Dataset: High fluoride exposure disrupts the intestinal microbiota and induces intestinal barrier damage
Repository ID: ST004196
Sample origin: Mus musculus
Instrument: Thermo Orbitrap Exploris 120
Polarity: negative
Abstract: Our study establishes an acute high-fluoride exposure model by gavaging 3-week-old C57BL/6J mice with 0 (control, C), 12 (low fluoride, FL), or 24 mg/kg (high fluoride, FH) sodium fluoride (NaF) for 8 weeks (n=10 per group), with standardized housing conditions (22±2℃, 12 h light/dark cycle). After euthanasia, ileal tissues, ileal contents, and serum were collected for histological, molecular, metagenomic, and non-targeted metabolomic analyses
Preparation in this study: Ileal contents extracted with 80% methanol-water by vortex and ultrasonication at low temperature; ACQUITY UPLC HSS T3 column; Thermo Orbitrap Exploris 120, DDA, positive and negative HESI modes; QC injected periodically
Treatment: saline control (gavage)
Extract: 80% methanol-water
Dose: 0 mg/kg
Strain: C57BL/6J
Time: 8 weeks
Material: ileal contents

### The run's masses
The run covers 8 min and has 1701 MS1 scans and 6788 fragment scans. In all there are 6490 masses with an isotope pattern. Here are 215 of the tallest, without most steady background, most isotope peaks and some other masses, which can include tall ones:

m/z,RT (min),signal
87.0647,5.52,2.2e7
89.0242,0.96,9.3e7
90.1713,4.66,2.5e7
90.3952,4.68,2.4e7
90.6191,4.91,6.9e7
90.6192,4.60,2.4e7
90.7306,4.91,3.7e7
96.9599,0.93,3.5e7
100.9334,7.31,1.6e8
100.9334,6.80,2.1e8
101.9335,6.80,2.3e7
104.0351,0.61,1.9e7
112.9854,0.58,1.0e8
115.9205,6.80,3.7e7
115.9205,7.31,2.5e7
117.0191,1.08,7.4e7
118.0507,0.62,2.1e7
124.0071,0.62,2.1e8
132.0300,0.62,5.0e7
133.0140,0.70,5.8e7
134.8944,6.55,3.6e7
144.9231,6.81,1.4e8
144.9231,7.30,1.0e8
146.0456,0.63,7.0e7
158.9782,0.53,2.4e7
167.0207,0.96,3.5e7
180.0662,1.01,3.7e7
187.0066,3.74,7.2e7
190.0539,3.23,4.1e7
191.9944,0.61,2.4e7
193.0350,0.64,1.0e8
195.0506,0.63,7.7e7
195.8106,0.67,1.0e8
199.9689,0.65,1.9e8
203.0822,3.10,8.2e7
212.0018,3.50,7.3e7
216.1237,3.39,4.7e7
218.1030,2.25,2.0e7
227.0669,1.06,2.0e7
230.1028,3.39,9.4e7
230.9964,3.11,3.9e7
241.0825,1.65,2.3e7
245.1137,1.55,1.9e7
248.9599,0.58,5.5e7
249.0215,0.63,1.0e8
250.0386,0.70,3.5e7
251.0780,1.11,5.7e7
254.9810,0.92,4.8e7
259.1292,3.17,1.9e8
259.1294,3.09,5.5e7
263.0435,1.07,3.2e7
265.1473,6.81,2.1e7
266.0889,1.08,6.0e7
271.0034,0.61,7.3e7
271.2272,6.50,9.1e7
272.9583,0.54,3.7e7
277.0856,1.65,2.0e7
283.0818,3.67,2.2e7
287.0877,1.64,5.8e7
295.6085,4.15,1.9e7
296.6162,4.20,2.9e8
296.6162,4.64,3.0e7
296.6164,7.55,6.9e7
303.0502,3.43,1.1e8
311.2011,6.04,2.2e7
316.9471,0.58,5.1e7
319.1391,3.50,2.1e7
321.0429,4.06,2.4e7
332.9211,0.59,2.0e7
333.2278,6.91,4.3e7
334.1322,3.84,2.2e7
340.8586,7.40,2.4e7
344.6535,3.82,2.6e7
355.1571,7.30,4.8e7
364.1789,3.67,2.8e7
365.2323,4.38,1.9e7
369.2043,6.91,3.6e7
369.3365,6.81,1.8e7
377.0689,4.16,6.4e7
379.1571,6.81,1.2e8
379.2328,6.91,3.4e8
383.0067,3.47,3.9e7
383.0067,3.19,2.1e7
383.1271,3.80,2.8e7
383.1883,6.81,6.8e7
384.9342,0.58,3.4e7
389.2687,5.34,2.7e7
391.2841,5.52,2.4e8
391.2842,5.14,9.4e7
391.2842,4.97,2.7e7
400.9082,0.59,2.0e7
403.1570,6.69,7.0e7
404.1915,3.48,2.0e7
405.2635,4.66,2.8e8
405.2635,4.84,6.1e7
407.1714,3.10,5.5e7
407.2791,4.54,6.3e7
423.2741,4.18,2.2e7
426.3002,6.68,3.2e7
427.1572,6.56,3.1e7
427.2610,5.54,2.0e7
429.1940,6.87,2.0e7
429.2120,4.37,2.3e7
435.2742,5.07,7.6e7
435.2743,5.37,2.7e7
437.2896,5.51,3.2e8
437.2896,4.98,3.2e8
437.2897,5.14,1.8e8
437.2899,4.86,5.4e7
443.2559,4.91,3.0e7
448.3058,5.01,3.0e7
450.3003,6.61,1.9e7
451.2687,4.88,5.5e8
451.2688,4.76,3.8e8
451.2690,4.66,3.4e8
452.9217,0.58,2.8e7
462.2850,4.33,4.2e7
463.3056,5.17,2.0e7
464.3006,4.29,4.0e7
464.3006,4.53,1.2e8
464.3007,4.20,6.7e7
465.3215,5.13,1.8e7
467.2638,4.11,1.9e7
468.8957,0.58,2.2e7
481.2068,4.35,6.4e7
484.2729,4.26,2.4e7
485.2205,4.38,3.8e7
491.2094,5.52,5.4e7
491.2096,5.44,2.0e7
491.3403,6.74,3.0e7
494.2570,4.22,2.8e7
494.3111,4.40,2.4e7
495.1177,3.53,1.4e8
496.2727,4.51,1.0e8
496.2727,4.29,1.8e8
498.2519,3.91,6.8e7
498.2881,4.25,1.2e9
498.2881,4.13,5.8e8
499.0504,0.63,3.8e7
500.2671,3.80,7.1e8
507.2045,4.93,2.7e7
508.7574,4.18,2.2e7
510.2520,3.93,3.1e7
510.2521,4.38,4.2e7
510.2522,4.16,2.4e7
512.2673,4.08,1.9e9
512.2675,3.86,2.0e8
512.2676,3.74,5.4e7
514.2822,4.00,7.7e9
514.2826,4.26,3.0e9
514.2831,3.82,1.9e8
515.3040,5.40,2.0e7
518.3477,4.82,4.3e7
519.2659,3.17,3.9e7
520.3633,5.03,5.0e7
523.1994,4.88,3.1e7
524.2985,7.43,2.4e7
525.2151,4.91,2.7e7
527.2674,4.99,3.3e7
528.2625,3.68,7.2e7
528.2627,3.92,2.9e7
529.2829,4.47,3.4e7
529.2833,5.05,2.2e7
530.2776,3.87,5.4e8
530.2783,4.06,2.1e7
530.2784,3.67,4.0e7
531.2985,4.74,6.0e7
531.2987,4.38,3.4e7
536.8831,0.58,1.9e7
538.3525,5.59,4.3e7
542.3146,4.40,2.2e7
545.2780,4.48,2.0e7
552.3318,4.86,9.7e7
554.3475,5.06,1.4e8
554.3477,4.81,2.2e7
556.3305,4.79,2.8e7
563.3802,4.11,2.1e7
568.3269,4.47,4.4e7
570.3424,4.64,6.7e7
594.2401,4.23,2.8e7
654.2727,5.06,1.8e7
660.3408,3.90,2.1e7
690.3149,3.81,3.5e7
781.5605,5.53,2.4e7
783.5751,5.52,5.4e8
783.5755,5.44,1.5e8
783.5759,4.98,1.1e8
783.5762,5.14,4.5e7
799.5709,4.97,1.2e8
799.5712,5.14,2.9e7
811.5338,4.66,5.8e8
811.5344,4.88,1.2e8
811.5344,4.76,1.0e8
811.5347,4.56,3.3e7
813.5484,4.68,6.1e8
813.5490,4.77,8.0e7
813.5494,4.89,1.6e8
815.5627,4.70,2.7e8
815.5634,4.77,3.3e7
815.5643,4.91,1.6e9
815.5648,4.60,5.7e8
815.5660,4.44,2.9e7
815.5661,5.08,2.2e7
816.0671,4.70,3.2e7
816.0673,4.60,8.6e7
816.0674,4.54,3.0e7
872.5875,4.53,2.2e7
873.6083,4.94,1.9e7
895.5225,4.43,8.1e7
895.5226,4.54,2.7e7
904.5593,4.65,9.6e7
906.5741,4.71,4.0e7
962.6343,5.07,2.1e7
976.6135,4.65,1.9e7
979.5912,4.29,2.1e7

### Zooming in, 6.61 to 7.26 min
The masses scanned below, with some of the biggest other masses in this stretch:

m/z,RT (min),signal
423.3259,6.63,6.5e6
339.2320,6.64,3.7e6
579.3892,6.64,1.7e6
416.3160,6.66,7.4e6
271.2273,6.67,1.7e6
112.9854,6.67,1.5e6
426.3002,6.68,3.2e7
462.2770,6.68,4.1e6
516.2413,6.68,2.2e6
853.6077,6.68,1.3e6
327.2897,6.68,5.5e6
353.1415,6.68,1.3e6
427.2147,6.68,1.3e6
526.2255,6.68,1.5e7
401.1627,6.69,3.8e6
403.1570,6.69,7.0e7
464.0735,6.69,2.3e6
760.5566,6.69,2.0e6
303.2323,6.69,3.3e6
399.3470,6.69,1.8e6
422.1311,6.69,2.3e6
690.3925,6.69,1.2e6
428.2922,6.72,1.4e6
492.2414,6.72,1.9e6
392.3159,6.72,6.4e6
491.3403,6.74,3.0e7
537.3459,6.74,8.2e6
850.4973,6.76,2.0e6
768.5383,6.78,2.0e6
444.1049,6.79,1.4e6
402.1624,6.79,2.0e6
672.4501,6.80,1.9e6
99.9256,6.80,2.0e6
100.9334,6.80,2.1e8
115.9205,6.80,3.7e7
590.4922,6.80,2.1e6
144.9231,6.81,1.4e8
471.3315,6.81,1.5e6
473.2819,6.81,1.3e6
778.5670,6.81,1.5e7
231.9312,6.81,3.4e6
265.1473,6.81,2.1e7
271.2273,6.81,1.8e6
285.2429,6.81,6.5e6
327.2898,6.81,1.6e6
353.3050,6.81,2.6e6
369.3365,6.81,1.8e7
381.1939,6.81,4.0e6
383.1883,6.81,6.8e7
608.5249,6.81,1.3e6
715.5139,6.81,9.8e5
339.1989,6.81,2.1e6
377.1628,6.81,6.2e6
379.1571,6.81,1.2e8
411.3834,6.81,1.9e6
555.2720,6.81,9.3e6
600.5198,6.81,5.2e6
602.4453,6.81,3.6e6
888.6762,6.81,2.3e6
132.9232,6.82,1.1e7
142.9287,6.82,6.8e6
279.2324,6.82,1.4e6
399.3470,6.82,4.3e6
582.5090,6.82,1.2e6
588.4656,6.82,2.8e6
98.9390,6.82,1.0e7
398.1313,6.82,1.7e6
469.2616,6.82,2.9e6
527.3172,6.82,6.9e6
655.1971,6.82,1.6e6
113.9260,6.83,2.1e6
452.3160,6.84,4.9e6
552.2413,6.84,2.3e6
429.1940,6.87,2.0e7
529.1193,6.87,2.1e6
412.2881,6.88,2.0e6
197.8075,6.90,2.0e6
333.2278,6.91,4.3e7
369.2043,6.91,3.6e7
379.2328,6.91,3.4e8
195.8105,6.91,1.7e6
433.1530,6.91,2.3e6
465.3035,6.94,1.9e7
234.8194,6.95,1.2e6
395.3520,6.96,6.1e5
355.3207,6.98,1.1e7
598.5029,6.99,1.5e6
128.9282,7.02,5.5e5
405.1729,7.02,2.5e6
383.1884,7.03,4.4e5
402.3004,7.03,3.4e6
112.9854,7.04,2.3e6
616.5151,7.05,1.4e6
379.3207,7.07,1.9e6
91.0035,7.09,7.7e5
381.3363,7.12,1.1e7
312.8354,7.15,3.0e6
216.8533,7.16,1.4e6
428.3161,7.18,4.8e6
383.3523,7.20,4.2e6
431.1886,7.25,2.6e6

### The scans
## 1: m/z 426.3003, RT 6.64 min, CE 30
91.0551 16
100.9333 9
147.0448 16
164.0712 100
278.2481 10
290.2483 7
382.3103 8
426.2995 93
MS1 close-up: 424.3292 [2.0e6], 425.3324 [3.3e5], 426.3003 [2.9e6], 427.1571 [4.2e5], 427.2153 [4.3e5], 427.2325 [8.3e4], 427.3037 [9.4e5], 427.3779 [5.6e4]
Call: The ion is C27H40NO3-. Confidence 1.00. Class: Carboxylic acids and derivatives.
Fragment ions:
426.2995 C27H40NO3- precursor
382.3103 C26H40NO-
290.2483 C19H32NO-
278.2481 C18H32NO-
164.0712 C9H10NO2-
147.0448 C9H7O2-
91.0551 C7H7-

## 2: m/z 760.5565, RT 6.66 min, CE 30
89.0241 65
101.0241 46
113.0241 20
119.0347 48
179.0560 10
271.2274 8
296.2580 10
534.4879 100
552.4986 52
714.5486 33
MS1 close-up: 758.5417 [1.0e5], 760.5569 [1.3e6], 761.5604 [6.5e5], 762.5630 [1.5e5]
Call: The ion is C41H78NO11-. Confidence 0.99.
Fragment ions:
552.4986 C34H66NO4-
534.4879 C34H64NO3-
296.2580 C18H34NO2-
271.2274 C16H31O3-
179.0560 C6H11O6-
119.0347 C4H7O4-
113.0241 C5H5O3-
101.0241 C4H5O3-
89.0241 C3H5O3-

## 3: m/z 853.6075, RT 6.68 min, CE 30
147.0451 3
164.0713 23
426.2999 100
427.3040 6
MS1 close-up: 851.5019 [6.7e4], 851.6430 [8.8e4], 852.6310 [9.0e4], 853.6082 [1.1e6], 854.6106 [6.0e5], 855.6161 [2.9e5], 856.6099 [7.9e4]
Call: Comes out with scan 1, and the two masses fit one molecule, C27H41NO3, as [M-H]- there and [2M-H]- here. So this ion is probably C54H81N2O6-.
Fragment ions:
426.2999 C27H40NO3-
164.0713 C9H10NO2-

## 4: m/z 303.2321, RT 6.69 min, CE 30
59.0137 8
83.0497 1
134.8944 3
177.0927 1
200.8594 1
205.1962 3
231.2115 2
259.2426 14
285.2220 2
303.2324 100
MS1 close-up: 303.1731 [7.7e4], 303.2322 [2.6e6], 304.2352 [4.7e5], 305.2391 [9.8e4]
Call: The ion is C20H31O2-. Confidence 1.00. Class: Fatty Acyls. May be an in-source fragment.
Fragment ions:
303.2324 C20H31O2- precursor
285.2220 C20H29O-
259.2426 C19H31-
231.2115 C17H27-
205.1962 C15H25-
177.0927 C11H13O2-
83.0497 C5H7O-
59.0137 C2H3O2-

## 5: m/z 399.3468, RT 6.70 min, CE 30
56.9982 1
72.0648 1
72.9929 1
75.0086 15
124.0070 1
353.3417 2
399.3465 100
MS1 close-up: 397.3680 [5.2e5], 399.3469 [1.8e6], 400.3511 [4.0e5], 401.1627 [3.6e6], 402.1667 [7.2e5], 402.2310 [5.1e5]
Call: Tentative composition C24H47O4-. Confidence 0.85.
Fragment ions:
399.3465 C24H47O4- precursor
353.3417 C23H45O2-
75.0086 C2H3O3-
72.9929 C2HO3-
56.9982 C2HO2-

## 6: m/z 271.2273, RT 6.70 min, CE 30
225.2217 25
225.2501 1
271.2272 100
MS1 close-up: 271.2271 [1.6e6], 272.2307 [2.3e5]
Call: The ion is C16H31O3-. Confidence 1.00.
Fragment ions:
271.2272 C16H31O3- precursor
225.2217 C15H29O-

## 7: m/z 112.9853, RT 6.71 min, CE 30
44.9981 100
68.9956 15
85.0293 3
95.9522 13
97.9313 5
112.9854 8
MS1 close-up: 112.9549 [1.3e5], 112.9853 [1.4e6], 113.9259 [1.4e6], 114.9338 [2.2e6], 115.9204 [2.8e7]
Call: The ion is C2H2NaO4-. Another ion of the same compound would help confirm this. Confidence 0.90.
Fragment ions:
112.9854 C2H2NaO4- precursor
68.9956 CH2NaO2-
44.9981 CHO2-

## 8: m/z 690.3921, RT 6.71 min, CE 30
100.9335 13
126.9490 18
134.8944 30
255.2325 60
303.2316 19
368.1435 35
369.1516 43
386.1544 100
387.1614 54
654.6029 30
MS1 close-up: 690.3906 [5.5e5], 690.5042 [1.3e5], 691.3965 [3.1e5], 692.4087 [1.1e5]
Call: No confident formula. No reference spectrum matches.

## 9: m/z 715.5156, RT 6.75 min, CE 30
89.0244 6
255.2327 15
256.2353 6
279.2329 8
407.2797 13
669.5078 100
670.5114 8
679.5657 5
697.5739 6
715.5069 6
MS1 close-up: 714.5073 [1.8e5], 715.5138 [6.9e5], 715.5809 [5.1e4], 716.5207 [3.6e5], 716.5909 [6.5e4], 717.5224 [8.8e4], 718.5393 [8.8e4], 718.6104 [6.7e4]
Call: The ion is C43H71O8-. Confidence 0.96.
Fragment ions:
715.5069 C43H71O8- precursor
669.5078 C42H69O6-
407.2797 C24H39O5-
279.2329 C18H31O2-
255.2327 C16H31O2-
89.0244 C3H5O3-

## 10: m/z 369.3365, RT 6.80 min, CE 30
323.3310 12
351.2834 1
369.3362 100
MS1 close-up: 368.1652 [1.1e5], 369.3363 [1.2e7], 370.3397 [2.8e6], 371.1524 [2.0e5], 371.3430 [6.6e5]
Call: The ion is C23H45O3-. Confidence 1.00.
Fragment ions:
369.3362 C23H45O3- precursor
323.3310 C22H43O-

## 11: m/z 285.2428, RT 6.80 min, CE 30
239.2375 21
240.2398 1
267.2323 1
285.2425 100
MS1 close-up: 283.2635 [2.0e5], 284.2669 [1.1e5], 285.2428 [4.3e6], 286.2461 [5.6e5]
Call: The ion is C17H33O3-. Confidence 1.00. Class: Fatty Acyls.
Fragment ions:
285.2425 C17H33O3- precursor
239.2375 C16H31O-

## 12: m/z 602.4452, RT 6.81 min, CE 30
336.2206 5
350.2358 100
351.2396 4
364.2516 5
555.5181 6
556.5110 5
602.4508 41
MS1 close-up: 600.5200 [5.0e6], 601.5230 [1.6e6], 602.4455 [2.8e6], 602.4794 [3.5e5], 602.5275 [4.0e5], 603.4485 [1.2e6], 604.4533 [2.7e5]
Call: Likely formula C33H65NO6S ([M-H]-, ion C33H64NO6S-). Confidence 0.92. Class: Fatty Acyls.
Fragment ions:
602.4508 C33H64NO6S- precursor
364.2516 C18H38NO4S-
350.2358 C17H36NO4S-
336.2206 C16H34NO4S-

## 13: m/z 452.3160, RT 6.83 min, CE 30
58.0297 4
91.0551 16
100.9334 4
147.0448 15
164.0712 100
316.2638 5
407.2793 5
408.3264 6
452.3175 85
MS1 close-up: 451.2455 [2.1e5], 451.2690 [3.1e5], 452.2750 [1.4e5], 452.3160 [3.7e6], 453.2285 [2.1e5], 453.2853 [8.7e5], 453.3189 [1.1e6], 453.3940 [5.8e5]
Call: The ion is C29H42NO3-. Confidence 0.99.
Fragment ions:
452.3175 C29H42NO3- precursor
408.3264 C28H42NO-
316.2638 C21H34NO-
164.0712 C9H10NO2-
147.0448 C9H7O2-
91.0551 C7H7-
58.0297 C2H4NO-

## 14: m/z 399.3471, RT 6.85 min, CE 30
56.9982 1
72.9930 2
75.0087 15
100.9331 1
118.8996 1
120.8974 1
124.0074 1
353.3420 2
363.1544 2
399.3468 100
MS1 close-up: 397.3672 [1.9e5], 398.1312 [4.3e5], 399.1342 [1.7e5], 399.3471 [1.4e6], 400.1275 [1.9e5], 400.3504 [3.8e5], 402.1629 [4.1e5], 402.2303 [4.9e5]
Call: The ion is C24H47O4-. Confidence 0.99.
Fragment ions:
399.3468 C24H47O4- precursor
353.3420 C23H45O2-
75.0087 C2H3O3-
72.9930 C2HO3-
56.9982 C2HO2-

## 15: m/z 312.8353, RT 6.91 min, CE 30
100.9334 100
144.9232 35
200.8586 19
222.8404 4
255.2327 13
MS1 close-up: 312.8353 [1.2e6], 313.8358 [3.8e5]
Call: Reads as inorganic or metal-containing ion. Confidence 0.80.

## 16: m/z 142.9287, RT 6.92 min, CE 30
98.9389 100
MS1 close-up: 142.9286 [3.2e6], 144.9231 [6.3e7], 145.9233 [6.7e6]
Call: Reads as inorganic or metal-containing ion. A better scan would help confirm this. Confidence 0.78.

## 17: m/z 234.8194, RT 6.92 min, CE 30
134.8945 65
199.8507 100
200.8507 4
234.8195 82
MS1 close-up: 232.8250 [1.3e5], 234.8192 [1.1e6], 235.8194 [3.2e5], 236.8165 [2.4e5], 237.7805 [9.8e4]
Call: Reads as inorganic or metal-containing ion. Confidence 0.80.

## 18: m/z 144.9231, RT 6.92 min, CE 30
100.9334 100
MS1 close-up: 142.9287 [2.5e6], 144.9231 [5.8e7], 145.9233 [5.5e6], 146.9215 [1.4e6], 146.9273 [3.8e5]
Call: Reads as inorganic or metal-containing ion. A better scan would help confirm this. Confidence 0.78.

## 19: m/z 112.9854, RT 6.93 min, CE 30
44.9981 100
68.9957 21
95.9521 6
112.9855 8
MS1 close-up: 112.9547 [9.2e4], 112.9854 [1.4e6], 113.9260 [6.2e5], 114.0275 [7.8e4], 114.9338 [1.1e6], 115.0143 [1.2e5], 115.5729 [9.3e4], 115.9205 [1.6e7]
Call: The ion is C2F3O2-. Much of the strong signal is not assigned to this ion.

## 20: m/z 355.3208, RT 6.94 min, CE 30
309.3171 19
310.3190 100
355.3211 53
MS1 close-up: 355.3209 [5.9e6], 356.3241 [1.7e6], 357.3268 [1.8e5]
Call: Tentative composition C22H43O3-. Much of the strong signal is not assigned to this ion.

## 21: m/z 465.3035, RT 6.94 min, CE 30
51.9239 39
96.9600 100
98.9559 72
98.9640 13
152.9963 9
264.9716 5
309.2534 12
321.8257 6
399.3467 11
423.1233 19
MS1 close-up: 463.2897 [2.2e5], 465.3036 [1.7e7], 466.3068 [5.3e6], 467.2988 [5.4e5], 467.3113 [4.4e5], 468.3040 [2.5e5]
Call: [M-H]- of C27H46O4S; probably cholesterol sulfate, CC(C)CCCC(C)C1CCC2C3CC=C4CC(OS(=O)(=O)O)CCC4(C)C3CCC12C or a near isomer. Much of the strong signal is not assigned to this ion.

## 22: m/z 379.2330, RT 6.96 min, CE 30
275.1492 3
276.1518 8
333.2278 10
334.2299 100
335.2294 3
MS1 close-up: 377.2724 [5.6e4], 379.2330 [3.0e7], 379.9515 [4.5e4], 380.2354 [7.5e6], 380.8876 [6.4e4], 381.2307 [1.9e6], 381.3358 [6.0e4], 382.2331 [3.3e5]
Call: Tentative composition C18H35O8-. Another ion of the same compound would help confirm this. Much of the strong signal is not assigned to this ion.

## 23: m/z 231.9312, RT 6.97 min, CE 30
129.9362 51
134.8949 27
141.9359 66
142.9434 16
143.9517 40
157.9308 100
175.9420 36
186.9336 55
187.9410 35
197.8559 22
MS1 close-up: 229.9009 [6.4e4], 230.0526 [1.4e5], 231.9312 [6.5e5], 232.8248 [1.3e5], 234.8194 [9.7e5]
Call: Reads as inorganic or metal-containing ion. Confidence 0.80.

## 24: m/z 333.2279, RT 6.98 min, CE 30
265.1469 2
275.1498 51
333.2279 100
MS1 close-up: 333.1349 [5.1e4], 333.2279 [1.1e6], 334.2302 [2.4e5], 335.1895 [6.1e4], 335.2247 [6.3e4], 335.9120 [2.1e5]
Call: Appears at about the same time as scan 22, and together they fit one molecule, C17H34O6, as [M+HCOO]- there and [M-H]- here. So this ion is probably C17H33O6-.
Fragment ions:
333.2279 C17H33O6- precursor
275.1498 C13H23O6-

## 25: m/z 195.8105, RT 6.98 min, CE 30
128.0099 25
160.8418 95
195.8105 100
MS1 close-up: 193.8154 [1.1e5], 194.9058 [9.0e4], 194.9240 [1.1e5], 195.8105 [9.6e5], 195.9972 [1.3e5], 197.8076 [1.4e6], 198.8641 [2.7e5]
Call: Reads as inorganic or metal-containing ion. A better scan would help confirm this. Confidence 0.78.

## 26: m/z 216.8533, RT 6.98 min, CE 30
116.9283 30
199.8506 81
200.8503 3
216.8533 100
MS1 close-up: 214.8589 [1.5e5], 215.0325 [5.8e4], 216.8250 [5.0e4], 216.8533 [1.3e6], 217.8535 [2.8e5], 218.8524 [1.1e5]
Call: Reads as inorganic or metal-containing ion. Confidence 0.80.

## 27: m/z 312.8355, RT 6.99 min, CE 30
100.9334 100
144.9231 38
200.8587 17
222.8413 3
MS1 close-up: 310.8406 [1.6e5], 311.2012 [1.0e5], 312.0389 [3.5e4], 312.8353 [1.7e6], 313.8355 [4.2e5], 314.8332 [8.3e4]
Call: Reads as inorganic or metal-containing ion. Confidence 0.80.

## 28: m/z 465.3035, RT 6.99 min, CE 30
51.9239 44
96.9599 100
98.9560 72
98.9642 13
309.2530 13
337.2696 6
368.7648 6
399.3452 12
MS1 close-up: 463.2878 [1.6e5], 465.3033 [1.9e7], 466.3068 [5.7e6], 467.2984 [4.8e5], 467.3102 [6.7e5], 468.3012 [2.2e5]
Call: [M-H]- of C27H46O4S; probably cholesterol sulfate, CC(C)CCCC(C)C1CCC2C3CC=C4CC(OS(=O)(=O)O)CCC4(C)C3CCC12C or a near isomer. Much of the strong signal is not assigned to this ion.

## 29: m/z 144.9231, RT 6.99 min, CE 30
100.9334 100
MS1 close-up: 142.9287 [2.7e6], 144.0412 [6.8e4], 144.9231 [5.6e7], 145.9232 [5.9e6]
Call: Reads as inorganic or metal-containing ion. A better scan would help confirm this. Confidence 0.78.

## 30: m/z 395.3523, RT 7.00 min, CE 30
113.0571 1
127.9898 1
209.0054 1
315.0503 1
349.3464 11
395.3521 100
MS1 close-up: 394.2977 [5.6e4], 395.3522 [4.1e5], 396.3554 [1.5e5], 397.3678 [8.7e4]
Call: The ion is C25H47O3-. Confidence 0.97.
Fragment ions:
395.3521 C25H47O3- precursor
349.3464 C24H45O-

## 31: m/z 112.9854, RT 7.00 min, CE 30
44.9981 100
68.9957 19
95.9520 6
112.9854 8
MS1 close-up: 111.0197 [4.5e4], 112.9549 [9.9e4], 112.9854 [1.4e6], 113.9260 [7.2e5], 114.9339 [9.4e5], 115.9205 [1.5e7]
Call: Tentative composition C2F3O2-. Much of the strong signal is not assigned to this ion.

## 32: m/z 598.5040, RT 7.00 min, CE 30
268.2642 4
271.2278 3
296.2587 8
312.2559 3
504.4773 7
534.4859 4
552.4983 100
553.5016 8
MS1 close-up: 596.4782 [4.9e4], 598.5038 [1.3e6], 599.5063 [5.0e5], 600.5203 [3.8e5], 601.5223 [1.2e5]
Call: The ion is C35H68NO6-. Confidence 1.00.
Fragment ions:
552.4983 C34H66NO4-
504.4773 C33H62NO2-
296.2587 C18H34NO2-
268.2642 C17H34NO-

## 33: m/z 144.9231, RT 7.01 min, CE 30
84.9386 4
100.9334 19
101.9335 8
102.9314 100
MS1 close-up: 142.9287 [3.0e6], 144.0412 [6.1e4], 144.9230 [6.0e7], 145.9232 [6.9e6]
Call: Reads as inorganic or metal-containing ion. Confidence 0.80.

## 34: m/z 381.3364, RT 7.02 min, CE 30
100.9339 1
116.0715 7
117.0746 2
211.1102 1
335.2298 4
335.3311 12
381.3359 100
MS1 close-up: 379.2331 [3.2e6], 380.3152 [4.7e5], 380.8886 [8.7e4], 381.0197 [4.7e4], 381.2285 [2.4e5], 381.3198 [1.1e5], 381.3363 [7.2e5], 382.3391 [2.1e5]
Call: Tentative composition C24H45O3-.

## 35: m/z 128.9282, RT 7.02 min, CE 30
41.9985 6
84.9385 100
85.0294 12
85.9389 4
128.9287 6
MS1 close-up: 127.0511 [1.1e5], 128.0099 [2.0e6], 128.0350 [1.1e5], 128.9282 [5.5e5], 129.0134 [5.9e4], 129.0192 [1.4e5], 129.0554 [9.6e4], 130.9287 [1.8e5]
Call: Reads as inorganic or metal-containing ion. Confidence 0.80.

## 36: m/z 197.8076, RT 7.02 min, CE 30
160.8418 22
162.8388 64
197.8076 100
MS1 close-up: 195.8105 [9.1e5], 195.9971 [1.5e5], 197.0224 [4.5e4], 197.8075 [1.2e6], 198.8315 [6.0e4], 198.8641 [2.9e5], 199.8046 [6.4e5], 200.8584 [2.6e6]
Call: Reads as inorganic or metal-containing ion. Confidence 0.65.

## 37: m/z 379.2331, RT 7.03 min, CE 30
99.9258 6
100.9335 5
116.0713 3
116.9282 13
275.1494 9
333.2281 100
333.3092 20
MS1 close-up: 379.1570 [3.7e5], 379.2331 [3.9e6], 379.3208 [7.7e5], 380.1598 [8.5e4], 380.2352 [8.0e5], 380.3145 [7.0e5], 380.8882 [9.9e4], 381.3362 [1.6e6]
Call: Tentative composition C18H35O8-. Another ion of the same compound would help confirm this. Confidence 0.84.
Fragment ions:
333.2281 C17H33O6-
275.1494 C13H23O6-

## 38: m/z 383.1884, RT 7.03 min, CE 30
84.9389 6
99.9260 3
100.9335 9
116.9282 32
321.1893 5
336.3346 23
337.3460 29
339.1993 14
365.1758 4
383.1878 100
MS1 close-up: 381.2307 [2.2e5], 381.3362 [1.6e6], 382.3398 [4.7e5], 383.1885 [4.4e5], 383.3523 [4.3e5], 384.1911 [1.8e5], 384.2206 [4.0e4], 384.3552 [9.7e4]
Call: Precursor loses CO2 to 339.1993. No confident formula. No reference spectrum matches.

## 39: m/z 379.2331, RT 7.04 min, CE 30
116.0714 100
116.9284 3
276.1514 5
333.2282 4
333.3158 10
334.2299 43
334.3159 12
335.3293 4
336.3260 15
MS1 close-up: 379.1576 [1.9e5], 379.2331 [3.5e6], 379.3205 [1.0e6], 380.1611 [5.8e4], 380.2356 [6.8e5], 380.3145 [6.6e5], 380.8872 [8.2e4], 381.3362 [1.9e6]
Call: Tentative composition C18H35O8-. Another ion of the same compound would help confirm this. Much of the strong signal is not assigned to this ion.

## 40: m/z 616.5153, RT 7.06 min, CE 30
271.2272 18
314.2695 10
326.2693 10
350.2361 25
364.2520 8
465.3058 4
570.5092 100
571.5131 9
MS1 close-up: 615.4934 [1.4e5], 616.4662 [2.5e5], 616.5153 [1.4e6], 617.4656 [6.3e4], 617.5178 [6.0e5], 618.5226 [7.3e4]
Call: The ion is C35H70NO7-. Confidence 0.99. Class: Sphingolipids.
Fragment ions:
570.5092 C34H68NO5-
326.2693 C19H36NO3-
314.2695 C18H36NO3-
271.2272 C16H31O3-

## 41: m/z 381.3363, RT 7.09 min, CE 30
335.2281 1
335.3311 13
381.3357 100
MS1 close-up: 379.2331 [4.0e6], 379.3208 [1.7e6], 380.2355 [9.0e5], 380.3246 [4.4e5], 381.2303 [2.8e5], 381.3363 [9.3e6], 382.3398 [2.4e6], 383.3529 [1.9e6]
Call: The ion is C24H45O3-. Confidence 1.00.
Fragment ions:
381.3357 C24H45O3- precursor
335.3311 C23H43O-

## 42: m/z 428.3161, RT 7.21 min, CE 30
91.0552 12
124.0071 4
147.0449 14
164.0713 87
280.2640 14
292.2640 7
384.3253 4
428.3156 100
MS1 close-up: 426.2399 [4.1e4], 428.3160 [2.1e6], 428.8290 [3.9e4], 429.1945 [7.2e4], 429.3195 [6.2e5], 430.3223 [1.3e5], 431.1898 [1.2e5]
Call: A weak lead: FA 18:1 amide of phenylalanine, C27H43NO3, [M-H]-. Confidence 0.64.
Fragment ions:
428.3156 C27H42NO3- precursor
292.2640 C19H34NO-
280.2640 C18H34NO-
164.0713 C9H10NO2-
147.0449 C9H7O2-
91.0552 C7H7-

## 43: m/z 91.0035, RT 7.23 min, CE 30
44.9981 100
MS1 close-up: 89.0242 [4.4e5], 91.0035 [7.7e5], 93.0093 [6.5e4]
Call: The ion is C2H3O4-. A better scan would help confirm this. Confidence 0.92.
Fragment ions:
44.9981 CHO2-

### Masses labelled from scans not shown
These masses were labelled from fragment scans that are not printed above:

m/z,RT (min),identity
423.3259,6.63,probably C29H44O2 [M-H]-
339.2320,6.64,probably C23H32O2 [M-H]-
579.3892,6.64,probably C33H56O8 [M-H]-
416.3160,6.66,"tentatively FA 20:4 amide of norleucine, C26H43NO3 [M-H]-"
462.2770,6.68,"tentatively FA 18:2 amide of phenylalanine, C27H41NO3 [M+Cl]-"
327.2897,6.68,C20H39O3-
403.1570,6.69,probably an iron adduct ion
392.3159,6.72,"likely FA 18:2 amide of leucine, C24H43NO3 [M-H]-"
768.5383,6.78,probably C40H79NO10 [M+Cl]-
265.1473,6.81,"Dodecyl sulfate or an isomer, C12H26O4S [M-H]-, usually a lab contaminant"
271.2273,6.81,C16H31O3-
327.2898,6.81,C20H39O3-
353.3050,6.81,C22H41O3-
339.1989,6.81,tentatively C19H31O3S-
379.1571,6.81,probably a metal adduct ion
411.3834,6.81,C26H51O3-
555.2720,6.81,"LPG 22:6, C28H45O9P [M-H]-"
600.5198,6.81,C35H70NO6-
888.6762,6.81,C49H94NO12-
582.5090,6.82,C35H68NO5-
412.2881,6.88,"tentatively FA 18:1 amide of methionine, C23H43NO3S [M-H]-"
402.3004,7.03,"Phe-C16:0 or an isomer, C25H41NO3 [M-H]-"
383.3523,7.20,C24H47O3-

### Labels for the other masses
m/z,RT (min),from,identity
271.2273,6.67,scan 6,C16H31O3-
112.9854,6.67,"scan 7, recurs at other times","probably C2H2NaO4- (perhaps background, or a peak's tail)"
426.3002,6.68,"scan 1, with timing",probably [M-H]- of the molecule that gives 462.2770 (tentatively FA 18:2 amide of phenylalanine)
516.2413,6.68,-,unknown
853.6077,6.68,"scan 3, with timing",probably [2M-H]- of the molecule that gives 462.2770 (tentatively FA 18:2 amide of phenylalanine)
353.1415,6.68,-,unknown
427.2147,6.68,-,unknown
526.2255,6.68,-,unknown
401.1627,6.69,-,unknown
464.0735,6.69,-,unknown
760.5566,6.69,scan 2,C41H78NO11-
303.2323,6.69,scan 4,C20H31O2-
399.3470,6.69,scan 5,tentatively C24H47O4-
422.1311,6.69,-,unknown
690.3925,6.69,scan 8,unknown
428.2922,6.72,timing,probably [M+Cl]- of the molecule that gives 392.3159 (likely FA 18:2 amide of leucine)
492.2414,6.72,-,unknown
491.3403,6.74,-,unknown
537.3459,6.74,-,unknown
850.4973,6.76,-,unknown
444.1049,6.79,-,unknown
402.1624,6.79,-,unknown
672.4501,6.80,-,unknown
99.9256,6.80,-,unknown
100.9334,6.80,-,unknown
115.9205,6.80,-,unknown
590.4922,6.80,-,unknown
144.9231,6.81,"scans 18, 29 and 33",probably an inorganic or metal-containing ion
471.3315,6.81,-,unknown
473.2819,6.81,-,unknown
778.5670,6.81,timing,probably [M+HCOO]- of the molecule that gives 768.5383 (C40H79NO10)
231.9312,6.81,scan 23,probably an inorganic or metal-containing ion
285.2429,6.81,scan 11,C17H33O3-
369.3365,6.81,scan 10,C23H45O3-
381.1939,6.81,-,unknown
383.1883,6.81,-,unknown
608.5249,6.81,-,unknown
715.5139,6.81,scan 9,C43H71O8-
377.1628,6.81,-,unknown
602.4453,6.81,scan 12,probably C33H65NO6S [M-H]-
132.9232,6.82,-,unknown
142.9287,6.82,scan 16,probably an inorganic or metal-containing ion
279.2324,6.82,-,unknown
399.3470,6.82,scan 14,C24H47O4-
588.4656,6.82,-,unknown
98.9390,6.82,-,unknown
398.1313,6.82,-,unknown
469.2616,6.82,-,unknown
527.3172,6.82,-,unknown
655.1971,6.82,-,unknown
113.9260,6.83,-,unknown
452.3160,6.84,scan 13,C29H42NO3-
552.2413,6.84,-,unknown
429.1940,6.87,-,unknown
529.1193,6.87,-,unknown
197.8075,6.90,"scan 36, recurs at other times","probably an inorganic or metal-containing ion (perhaps background, or a peak's tail)"
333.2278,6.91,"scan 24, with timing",probably [M-H]- of the molecule that gives 379.2328 (tentatively C17H34O6)
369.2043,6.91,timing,probably [M+Cl]- of the molecule that gives 379.2328 (tentatively C17H34O6)
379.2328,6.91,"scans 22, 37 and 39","tentatively C18H35O8- (the spectrum may be mixed), which with 333.2278 and 369.2043 fits [M+HCOO]- of C17H34O6"
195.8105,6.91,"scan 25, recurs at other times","probably an inorganic or metal-containing ion (perhaps background, or a peak's tail)"
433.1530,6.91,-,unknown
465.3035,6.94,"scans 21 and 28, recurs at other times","likely cholesterol sulfate or an isomer, C27H46O4S [M-H]- (the spectrum may be mixed) (perhaps background, or a peak's tail)"
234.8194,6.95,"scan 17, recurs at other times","probably an inorganic or metal-containing ion (perhaps background, or a peak's tail)"
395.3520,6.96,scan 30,C25H47O3-
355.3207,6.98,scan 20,tentatively C22H43O3- (the spectrum may be mixed)
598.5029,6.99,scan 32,C35H68NO6-
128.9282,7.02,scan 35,probably an inorganic or metal-containing ion
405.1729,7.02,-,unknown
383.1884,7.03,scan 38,unknown
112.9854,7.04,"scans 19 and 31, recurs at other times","probably C2F3O2- (the spectrum may be mixed) (perhaps background, or a peak's tail)"
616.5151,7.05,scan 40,C35H70NO7-
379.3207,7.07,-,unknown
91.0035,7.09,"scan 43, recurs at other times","probably C2H3O4- (perhaps background, or a peak's tail)"
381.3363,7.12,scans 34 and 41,tentatively C24H45O3-
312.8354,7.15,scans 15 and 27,probably an inorganic or metal-containing ion
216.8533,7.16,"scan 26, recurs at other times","probably an inorganic or metal-containing ion (perhaps background, or a peak's tail)"
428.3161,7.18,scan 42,"tentatively FA 18:1 amide of phenylalanine, C27H43NO3 [M-H]-"
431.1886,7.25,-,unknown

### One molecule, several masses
- At 6.68 min, 3 masses probably come from one molecule, tentatively FA 18:2 amide of phenylalanine (C27H41NO3): 462.2770 [M+Cl]-, 426.3002 [M-H]- and 853.6077 [2M-H]-.
- At 6.72 min, 2 masses probably come from one molecule, likely FA 18:2 amide of leucine (C24H43NO3): 392.3159 [M-H]- and 428.2922 [M+Cl]-.
- At 6.78 min, 2 masses probably come from one molecule, C40H79NO10: 768.5383 [M+Cl]- and 778.5670 [M+HCOO]-.
- At 6.91 min, 3 masses probably come from one molecule, C17H34O6: 379.2328 [M+HCOO]-, 333.2278 [M-H]- and 369.2043 [M+Cl]-.